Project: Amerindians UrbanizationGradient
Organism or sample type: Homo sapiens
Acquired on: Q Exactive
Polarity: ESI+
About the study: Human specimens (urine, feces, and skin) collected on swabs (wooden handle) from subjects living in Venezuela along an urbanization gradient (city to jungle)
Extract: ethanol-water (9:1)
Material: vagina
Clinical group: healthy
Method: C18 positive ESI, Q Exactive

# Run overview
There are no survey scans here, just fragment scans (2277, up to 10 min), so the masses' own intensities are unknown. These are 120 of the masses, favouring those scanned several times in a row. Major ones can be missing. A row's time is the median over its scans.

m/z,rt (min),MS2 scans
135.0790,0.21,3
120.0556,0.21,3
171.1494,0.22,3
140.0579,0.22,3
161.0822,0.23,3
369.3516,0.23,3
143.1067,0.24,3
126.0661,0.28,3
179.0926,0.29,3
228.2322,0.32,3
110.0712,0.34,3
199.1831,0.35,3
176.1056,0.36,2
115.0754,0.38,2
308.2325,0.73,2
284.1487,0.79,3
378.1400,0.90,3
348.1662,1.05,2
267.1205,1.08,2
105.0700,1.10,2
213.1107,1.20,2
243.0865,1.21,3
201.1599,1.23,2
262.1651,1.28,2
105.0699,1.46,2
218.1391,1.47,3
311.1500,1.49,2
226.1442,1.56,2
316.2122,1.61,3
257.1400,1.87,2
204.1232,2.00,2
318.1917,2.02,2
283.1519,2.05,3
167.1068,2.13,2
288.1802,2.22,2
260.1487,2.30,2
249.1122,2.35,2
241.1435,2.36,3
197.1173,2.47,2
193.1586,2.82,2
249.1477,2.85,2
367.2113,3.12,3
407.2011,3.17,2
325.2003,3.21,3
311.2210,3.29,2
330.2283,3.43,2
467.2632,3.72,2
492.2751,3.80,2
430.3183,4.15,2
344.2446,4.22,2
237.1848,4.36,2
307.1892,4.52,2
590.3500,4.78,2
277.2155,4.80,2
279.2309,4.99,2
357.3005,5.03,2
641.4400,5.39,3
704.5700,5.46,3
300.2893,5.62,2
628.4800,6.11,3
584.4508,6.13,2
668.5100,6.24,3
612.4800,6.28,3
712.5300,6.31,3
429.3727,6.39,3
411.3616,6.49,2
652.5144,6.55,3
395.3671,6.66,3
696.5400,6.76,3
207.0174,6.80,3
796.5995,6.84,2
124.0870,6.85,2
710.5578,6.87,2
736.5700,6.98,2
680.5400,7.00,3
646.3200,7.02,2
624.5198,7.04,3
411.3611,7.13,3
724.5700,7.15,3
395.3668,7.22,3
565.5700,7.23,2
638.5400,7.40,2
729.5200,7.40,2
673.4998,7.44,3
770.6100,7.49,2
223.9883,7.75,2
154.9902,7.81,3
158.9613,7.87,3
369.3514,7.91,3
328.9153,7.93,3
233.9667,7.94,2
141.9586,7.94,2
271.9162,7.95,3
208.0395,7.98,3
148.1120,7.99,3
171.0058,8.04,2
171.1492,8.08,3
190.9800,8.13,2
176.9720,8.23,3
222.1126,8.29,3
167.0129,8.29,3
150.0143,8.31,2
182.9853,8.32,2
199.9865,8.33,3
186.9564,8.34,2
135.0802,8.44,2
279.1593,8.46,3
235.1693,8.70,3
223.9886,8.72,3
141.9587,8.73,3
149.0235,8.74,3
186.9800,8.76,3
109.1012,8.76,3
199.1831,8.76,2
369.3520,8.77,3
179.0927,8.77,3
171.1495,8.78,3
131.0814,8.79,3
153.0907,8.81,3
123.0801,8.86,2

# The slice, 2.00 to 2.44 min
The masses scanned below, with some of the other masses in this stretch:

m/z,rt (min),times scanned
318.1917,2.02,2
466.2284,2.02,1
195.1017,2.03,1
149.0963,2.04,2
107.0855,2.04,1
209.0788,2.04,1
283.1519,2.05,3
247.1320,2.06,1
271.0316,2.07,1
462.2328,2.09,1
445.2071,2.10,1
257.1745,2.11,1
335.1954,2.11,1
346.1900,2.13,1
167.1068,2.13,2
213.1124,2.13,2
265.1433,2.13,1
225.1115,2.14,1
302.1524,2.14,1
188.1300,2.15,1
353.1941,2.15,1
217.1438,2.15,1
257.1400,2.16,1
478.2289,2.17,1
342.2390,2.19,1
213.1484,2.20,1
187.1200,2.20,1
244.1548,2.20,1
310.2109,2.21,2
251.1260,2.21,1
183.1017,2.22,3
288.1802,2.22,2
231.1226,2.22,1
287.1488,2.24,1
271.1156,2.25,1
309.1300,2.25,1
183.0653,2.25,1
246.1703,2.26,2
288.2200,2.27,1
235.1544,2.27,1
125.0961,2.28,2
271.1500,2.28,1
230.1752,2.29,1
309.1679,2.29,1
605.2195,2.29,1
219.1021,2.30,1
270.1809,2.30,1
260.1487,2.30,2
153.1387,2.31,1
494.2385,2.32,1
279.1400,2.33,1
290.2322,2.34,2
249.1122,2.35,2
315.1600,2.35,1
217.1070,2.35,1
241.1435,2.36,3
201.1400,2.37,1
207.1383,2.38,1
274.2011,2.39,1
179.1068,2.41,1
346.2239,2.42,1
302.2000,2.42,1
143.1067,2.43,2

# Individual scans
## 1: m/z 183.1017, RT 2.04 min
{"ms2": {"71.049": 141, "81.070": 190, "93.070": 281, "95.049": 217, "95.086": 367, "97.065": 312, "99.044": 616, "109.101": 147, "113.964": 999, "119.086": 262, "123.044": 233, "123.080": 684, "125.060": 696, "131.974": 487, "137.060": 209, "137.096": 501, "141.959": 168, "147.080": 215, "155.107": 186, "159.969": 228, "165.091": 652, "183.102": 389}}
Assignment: C10H15O3+; most likely C10H14O3 as [M+H]+. No structure assigned.
Peaks: 71.049: C4H7O+; 81.070: C6H9+; 93.070: C7H9+; 95.049: C6H7O+; 95.086: C7H11+; 97.065: C6H9O+; 99.044: C5H7O2+; 109.101: C8H13+; 119.086: C9H11+; 123.044: C7H7O2+; 125.060: C7H9O2+; 137.060: C8H9O2+; 137.096: C9H13O+; 147.080: C10H11O+; 155.107: C9H15O2+; 165.091: C10H13O2+; 183.102: precursor

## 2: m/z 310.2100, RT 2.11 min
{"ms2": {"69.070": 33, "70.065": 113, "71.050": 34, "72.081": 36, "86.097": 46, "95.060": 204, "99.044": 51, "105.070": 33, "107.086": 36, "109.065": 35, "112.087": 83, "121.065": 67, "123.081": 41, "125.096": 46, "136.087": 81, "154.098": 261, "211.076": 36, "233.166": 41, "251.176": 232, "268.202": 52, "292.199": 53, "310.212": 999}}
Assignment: C16H28N3O3+; most likely C16H27N3O3 as [M+H]+. No structure assigned.
Peaks: 69.070: C5H9+; 70.065: C4H8N+; 71.050: C4H7O+; 72.081: C4H10N+; 86.097: C5H12N+; 95.060: C5H7N2+; 99.044: C5H7O2+; 105.070: C8H9+; 107.086: C8H11+; 109.065: C7H9O+; 112.087: C5H10N3+; 121.065: C8H9O+; 136.087: C7H10N3+; 154.098: C7H12N3O+; 233.166: C14H21N2O+; 251.176: C14H23N2O2+; 268.202: C14H26N3O2+; 310.212: precursor

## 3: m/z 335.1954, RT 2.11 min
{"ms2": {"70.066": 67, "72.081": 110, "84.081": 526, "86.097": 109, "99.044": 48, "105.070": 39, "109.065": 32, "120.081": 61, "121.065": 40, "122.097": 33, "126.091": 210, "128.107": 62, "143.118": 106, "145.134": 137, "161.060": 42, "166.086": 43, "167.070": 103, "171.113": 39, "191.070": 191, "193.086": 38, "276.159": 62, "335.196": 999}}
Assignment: Small ions: 122.097 C8H12N+, 120.081 C8H10N+, 109.065 C7H9O+, 105.070 C8H9+, 86.097 C5H12N+, 84.081 C5H10N+, 72.081 C4H10N+, 70.066 C4H8N+. Ranked ion formulas (unconfirmed): C18H27N2O4+, score 0.29. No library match.

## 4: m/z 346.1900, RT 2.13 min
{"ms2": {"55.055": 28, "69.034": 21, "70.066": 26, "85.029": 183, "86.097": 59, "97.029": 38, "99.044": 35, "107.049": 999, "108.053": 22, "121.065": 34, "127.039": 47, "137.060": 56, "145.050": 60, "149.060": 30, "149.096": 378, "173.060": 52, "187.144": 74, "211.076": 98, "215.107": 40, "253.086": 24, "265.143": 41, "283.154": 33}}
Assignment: Small ions: 86.097 C5H12N+, 85.029 C4H5O2+. No formula scored well. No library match.

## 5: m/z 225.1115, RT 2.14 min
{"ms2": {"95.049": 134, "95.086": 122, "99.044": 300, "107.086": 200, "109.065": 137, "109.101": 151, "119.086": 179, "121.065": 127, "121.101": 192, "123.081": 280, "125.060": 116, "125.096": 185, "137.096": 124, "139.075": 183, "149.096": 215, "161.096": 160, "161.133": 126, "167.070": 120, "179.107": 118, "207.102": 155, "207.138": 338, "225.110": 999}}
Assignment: Neutral losses: H2O to 207.102, CH2O2 to 179.107, CH2O2 + H2O to 161.096. Small ions: 119.086 C9H11+, 109.101 C8H13+, 107.086 C8H11+, 95.086 C7H11+. No formula scored well. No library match.

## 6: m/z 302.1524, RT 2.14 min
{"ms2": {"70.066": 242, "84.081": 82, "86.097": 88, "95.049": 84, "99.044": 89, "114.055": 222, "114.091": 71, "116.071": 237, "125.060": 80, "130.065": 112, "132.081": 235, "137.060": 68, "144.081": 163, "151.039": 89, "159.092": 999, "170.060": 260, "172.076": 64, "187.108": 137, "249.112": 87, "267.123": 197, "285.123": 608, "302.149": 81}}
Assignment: [M+H]+ of C16H19N3O3; a weak lead is trp-pro, NC(Cc1c[nH]c2ccccc12)C(=O)N1CCCC1C(=O)O or something close to it.
Peaks: 70.066: C4H8N+; 84.081: C5H10N+; 86.097: C5H12N+; 95.049: C6H7O+; 99.044: C5H7O2+; 114.055: C5H8NO2+; 114.091: C6H12NO+; 116.071: C5H10NO2+; 125.060: C7H9O2+; 130.065: C9H8N+; 132.081: C9H10N+; 137.060: C8H9O2+; 144.081: C10H10N+; 151.039: C8H7O3+; 159.092: C10H11N2+; 170.060: C11H8NO+; 172.076: C11H10NO+; 187.108: C8H15N2O3+; 285.123: C16H17N2O3+; 302.149: precursor

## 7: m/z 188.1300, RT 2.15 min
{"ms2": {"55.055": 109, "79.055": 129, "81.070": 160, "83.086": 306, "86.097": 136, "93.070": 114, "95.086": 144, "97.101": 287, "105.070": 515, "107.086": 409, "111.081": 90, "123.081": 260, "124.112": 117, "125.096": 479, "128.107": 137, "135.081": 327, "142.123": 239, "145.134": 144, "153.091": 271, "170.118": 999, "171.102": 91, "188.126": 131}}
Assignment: C9H18NO3+; most likely C9H17NO3 as [M+H]+. No structure assigned.
Peaks: 55.055: C4H7+; 79.055: C6H7+; 81.070: C6H9+; 83.086: C6H11+; 86.097: C5H12N+; 93.070: C7H9+; 95.086: C7H11+; 97.101: C7H13+; 105.070: C8H9+; 107.086: C8H11+; 111.081: C7H11O+; 124.112: C8H14N+; 128.107: C7H14NO+; 135.081: C9H11O+; 142.123: C8H16NO+; 153.091: C9H13O2+; 170.118: C9H16NO2+; 171.102: C9H15O3+; 188.126: precursor

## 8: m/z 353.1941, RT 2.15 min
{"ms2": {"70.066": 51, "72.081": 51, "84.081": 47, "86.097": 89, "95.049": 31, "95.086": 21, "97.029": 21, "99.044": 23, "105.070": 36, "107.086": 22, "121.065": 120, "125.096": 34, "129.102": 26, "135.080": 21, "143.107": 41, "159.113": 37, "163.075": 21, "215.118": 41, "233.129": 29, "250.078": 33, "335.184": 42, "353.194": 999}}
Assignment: Neutral losses: H2O to 335.184. Small ions: 107.086 C8H11+, 105.070 C8H9+, 99.044 C5H7O2+, 95.086 C7H11+, 95.049 C6H7O+, 86.097 C5H12N+, 84.081 C5H10N+, 72.081 C4H10N+, 70.066 C4H8N+. No formula scored well. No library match.

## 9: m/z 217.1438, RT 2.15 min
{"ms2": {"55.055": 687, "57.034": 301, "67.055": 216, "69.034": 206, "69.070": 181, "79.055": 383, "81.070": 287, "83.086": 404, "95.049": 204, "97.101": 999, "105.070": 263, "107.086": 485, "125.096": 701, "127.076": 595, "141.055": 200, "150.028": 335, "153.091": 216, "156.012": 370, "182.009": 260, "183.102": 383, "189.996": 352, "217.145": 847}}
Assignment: Tentatively the lipid MG 8:1 (C11H20O4, [M+H]+).
Peaks: 55.055: C4H7+; 57.034: C3H5O+; 67.055: C5H7+; 69.034: C4H5O+; 69.070: C5H9+; 79.055: C6H7+; 81.070: C6H9+; 83.086: C6H11+; 95.049: C6H7O+; 97.101: C7H13+; 105.070: C8H9+; 107.086: C8H11+; 127.076: C7H11O2+; 153.091: C9H13O2+; 183.102: C10H15O3+; 217.145: precursor

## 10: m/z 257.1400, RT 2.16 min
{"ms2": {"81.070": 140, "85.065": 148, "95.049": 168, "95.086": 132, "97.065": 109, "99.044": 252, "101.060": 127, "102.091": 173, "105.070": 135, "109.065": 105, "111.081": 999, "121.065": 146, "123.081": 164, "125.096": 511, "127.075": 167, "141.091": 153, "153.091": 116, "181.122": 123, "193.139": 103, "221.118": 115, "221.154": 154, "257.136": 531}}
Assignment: Neutral losses: 2 H2O to 221.118. Small ions: 105.070 C8H9+, 97.065 C6H9O+, 95.086 C7H11+, 85.065 C5H9O+, 81.070 C6H9+. Ranked ion formulas (unconfirmed): C14H17N4O+, score 0.29. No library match.

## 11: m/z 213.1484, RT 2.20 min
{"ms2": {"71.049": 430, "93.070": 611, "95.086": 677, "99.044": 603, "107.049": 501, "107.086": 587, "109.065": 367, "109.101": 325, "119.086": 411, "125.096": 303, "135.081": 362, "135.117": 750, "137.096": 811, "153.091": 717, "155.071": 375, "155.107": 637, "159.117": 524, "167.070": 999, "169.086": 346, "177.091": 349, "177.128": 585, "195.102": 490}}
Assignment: C12H21O3+; most likely C12H20O3 as [M+H]+. No structure assigned.
Peaks: 71.049: C4H7O+; 93.070: C7H9+; 95.086: C7H11+; 99.044: C5H7O2+; 107.049: C7H7O+; 107.086: C8H11+; 109.065: C7H9O+; 109.101: C8H13+; 119.086: C9H11+; 135.081: C9H11O+; 135.117: C10H15+; 137.096: C9H13O+; 153.091: C9H13O2+; 155.071: C8H11O3+; 155.107: C9H15O2+; 159.117: C12H15+; 169.086: C9H13O3+; 177.128: C12H17O+

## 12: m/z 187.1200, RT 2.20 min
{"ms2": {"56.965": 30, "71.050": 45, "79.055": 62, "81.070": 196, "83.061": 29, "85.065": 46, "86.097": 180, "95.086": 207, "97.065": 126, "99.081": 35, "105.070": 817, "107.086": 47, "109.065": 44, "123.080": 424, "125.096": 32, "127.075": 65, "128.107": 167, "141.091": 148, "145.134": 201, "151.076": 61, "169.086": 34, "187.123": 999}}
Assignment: C12H15N2+; most likely C12H14N2 as [M+H]+. No structure assigned.

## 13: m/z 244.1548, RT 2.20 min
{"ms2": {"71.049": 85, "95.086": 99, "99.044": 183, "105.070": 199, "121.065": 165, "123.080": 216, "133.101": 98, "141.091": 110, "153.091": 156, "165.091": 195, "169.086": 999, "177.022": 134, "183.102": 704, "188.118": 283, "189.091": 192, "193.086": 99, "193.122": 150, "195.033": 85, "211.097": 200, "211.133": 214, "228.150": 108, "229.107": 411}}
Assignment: C12H22NO4+; most likely C12H18O4 as [M+NH4]+. No structure assigned.
Peaks: 71.049: C4H7O+; 95.086: C7H11+; 99.044: C5H7O2+; 105.070: C8H9+; 121.065: C8H9O+; 141.091: C8H13O2+; 153.091: C9H13O2+; 165.091: C10H13O2+; 169.086: C9H13O3+; 183.102: C10H15O3+

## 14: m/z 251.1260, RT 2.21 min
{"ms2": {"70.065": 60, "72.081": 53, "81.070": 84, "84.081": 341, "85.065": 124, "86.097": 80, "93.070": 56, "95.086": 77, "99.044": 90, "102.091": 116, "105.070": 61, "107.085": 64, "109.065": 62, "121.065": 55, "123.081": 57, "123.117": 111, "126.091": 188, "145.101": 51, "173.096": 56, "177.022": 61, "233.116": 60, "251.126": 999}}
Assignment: Neutral losses: H2O to 233.116. Small ions: 145.101 C11H13+, 123.117 C9H15+, 107.085 C8H11+, 105.070 C8H9+, 95.086 C7H11+, 93.070 C7H9+, 86.097 C5H12N+, 84.081 C5H10N+, 81.070 C6H9+, 72.081 C4H10N+, 70.065 C4H8N+. No formula scored well. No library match.

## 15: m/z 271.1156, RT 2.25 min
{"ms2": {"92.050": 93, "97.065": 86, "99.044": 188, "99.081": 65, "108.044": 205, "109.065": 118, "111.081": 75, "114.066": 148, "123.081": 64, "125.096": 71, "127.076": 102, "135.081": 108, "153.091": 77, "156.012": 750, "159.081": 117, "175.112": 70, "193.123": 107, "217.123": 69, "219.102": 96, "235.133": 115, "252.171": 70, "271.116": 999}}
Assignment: Best ion formula, uncertain: C11H20NaO6+. Another ion of the same compound would help confirm this.

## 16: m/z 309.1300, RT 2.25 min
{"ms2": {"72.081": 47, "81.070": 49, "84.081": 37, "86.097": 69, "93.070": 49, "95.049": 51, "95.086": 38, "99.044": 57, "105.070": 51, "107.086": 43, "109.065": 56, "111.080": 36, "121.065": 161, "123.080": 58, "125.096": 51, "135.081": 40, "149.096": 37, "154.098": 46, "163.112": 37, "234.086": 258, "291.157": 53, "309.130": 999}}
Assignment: Small ions: 163.112 C11H15O+, 154.098 C7H12N3O+, 107.086 C8H11+, 105.070 C8H9+, 95.086 C7H11+, 93.070 C7H9+, 86.097 C5H12N+, 84.081 C5H10N+, 81.070 C6H9+, 72.081 C4H10N+. Ranked ion formulas (unconfirmed): C12H17N6O4+, score 0.11. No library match.

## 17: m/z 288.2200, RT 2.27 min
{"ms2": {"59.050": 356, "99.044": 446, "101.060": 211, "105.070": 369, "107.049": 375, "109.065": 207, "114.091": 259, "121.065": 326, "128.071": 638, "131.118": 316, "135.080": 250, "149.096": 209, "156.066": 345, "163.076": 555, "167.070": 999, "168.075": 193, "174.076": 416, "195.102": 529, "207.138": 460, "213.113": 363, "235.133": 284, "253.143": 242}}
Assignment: Small ions: 59.050 C3H7O+. No formula scored well. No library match.

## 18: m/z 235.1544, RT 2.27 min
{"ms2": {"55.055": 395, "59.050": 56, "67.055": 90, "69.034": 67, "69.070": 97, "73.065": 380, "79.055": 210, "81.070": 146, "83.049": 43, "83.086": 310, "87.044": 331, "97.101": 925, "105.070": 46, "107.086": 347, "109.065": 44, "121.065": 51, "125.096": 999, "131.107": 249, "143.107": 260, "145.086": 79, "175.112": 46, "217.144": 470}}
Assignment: Tentatively the lipid MG 8:0;O (C11H22O5, [M+H]+).
Peaks: 55.055: C4H7+; 59.050: C3H7O+; 67.055: C5H7+; 69.034: C4H5O+; 69.070: C5H9+; 73.065: C4H9O+; 79.055: C6H7+; 81.070: C6H9+; 83.049: C5H7O+; 83.086: C6H11+; 87.044: C4H7O2+; 97.101: C7H13+; 105.070: C8H9+; 107.086: C8H11+; 109.065: C7H9O+; 121.065: C8H9O+; 131.107: C7H15O2+; 143.107: C8H15O2+; 145.086: C7H13O3+; 217.144: C11H21O4+

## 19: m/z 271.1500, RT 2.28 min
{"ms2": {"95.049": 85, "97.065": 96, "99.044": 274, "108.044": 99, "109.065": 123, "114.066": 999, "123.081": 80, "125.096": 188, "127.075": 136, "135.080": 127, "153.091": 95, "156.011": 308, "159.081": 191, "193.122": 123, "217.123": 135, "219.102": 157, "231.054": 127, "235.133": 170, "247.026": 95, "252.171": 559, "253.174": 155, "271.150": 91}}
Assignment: No formula scored well. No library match.

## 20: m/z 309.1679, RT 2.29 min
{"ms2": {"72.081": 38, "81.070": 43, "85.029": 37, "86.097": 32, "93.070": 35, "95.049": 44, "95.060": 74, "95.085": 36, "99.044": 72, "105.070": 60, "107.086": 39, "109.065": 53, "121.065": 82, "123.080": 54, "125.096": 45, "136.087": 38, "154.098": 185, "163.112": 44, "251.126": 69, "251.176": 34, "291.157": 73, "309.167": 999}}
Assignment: Neutral losses: H2O to 291.157. Small ions: 107.086 C8H11+, 105.070 C8H9+, 99.044 C5H7O2+, 95.085 C7H11+, 95.060 C5H7N2+, 93.070 C7H9+, 86.097 C5H12N+, 85.029 C4H5O2+, 81.070 C6H9+, 72.081 C4H10N+. Ranked ion formulas (unconfirmed): C13H21N6O3+, score 0.43. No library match.

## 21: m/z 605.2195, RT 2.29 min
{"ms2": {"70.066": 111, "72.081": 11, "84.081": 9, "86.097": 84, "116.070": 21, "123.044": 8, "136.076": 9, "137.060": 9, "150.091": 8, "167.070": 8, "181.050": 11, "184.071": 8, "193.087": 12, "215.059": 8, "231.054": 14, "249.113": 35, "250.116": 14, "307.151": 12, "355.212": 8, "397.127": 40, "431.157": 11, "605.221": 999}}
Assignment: Small ions: 116.070 C5H10NO2+, 86.097 C5H12N+, 84.081 C5H10N+, 72.081 C4H10N+, 70.066 C4H8N+. Ranked ion formulas (unconfirmed): C25H37N2O15+, score 0.15. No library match.

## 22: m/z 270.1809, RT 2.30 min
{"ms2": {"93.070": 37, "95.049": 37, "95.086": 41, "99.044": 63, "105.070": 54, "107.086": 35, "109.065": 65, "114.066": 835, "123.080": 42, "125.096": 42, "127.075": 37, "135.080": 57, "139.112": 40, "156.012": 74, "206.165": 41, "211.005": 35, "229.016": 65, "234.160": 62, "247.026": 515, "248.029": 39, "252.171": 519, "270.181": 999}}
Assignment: Composition C13H24N3O3+; not identified further. A better scan would help confirm this.
Peaks: 93.070: C7H9+; 95.049: C6H7O+; 95.086: C7H11+; 99.044: C5H7O2+; 105.070: C8H9+; 107.086: C8H11+; 109.065: C7H9O+; 114.066: C4H8N3O+; 127.075: C7H11O2+; 135.080: C9H11O+; 139.112: C9H15O+; 206.165: C12H20N3+; 234.160: C13H20N3O+; 252.171: C13H22N3O2+; 270.181: precursor

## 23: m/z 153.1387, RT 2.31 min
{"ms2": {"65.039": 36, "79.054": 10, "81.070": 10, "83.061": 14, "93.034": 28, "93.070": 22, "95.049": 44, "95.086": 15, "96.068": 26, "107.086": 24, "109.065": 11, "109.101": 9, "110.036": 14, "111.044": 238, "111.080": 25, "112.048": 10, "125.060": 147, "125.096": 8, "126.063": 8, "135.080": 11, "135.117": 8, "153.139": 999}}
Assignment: Best ion formula, uncertain: C9H17N2+. Another ion of the same compound would help confirm this.

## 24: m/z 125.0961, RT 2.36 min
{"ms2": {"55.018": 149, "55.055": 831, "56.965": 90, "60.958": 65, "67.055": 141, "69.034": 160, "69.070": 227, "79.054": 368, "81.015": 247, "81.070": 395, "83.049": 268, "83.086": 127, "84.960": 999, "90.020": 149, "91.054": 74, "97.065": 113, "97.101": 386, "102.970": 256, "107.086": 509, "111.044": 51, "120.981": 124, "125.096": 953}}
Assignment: Composition C8H13O+; not identified further. May be an in-source fragment.
Peaks: 55.018: C3H3O+; 55.055: C4H7+; 67.055: C5H7+; 69.034: C4H5O+; 69.070: C5H9+; 79.054: C6H7+; 81.070: C6H9+; 83.049: C5H7O+; 83.086: C6H11+; 91.054: C7H7+; 97.065: C6H9O+; 97.101: C7H13+; 107.086: C8H11+

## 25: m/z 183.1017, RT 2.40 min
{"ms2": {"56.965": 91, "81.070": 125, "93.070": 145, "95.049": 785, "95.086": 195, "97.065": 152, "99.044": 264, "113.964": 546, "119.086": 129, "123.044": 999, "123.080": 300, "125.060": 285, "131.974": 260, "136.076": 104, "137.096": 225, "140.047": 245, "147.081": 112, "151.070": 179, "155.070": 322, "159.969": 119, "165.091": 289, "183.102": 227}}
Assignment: C10H15O3+; most likely C10H14O3 as [M+H]+. No structure assigned.
Peaks: 81.070: C6H9+; 93.070: C7H9+; 95.049: C6H7O+; 95.086: C7H11+; 97.065: C6H9O+; 99.044: C5H7O2+; 119.086: C9H11+; 123.044: C7H7O2+; 125.060: C7H9O2+; 137.096: C9H13O+; 140.047: C7H8O3+•; 147.081: C10H11O+; 155.070: C8H11O3+; 165.091: C10H13O2+; 183.102: precursor

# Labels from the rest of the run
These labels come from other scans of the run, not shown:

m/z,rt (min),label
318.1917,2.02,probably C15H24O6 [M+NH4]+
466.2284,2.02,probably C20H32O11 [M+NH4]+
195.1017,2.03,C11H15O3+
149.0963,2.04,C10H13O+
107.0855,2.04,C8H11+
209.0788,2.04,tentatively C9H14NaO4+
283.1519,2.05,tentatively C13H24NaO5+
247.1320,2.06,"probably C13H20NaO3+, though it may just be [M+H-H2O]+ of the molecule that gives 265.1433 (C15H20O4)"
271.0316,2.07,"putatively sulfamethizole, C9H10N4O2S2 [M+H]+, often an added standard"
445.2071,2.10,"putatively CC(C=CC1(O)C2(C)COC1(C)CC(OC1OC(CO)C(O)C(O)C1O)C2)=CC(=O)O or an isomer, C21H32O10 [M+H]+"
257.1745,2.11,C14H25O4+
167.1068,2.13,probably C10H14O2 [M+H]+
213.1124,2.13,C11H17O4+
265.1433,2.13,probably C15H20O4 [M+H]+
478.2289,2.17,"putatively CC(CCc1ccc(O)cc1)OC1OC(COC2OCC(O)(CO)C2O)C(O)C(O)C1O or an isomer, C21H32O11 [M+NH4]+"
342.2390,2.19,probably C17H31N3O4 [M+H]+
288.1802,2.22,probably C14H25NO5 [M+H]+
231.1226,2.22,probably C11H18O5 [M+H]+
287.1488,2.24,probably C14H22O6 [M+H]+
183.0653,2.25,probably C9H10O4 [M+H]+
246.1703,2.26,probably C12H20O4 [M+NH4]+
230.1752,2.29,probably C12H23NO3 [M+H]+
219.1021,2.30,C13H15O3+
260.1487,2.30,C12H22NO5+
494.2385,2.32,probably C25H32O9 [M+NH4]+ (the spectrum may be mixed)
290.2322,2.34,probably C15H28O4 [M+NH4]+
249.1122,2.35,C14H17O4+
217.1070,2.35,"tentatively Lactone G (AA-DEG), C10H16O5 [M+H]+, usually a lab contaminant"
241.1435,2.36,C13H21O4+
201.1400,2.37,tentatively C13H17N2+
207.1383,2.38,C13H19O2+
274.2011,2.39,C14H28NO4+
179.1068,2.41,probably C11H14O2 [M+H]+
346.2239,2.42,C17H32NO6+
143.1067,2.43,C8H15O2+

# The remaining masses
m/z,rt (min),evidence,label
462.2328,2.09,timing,probably [M+NH4]+ of the molecule that gives 445.2071 (C21H32O10)
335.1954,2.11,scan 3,not assigned
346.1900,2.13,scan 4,not assigned
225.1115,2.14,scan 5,not assigned
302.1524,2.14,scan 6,"tentatively trp-pro or an isomer, C16H19N3O3 [M+H]+"
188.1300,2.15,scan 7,probably C9H17NO3 [M+H]+
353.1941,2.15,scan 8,not assigned
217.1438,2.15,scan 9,"tentatively MG 8:1, C11H20O4 [M+H]+"
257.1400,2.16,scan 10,not assigned
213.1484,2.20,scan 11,probably C12H20O3 [M+H]+
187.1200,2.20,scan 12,probably C12H14N2 [M+H]+
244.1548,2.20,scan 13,probably C12H18O4 [M+NH4]+
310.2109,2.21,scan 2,probably C16H27N3O3 [M+H]+
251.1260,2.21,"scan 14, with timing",probably [M+Na]+ of the molecule that gives 246.1703 (C12H20O4)
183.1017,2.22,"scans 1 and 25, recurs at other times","probably C10H14O3 [M+H]+ (perhaps background, or a peak's tail)"
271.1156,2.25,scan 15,tentatively C11H20NaO6+
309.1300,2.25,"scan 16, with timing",probably [M+Na]+ of the molecule that gives 287.1488 (C14H22O6)
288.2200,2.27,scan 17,not assigned
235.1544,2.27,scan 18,"tentatively MG 8:0;O, C11H22O5 [M+H]+"
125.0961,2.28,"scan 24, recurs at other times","C8H13O+ (perhaps background, or a peak's tail)"
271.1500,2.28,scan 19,not assigned
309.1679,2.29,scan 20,not assigned
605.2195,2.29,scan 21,not assigned
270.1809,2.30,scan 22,probably C13H24N3O3+
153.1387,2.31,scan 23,tentatively C9H17N2+
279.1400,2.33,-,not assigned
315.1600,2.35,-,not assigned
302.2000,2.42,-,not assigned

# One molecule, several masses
- At 2.10 min, 2 masses probably come from one molecule, putatively CC(C=CC1(O)C2(C)COC1(C)CC(OC1OC(CO)C(O)C(O)C1O)C2)=CC(=O)O or an isomer (C21H32O10): 445.2071 [M+H]+ and 462.2328 [M+NH4]+.
- At 2.24 min, 2 masses probably come from one molecule, C14H22O6: 287.1488 [M+H]+ and 309.1300 [M+Na]+.
- At 2.26 min, 2 masses probably come from one molecule, C12H20O4: 246.1703 [M+NH4]+ and 251.1260 [M+Na]+.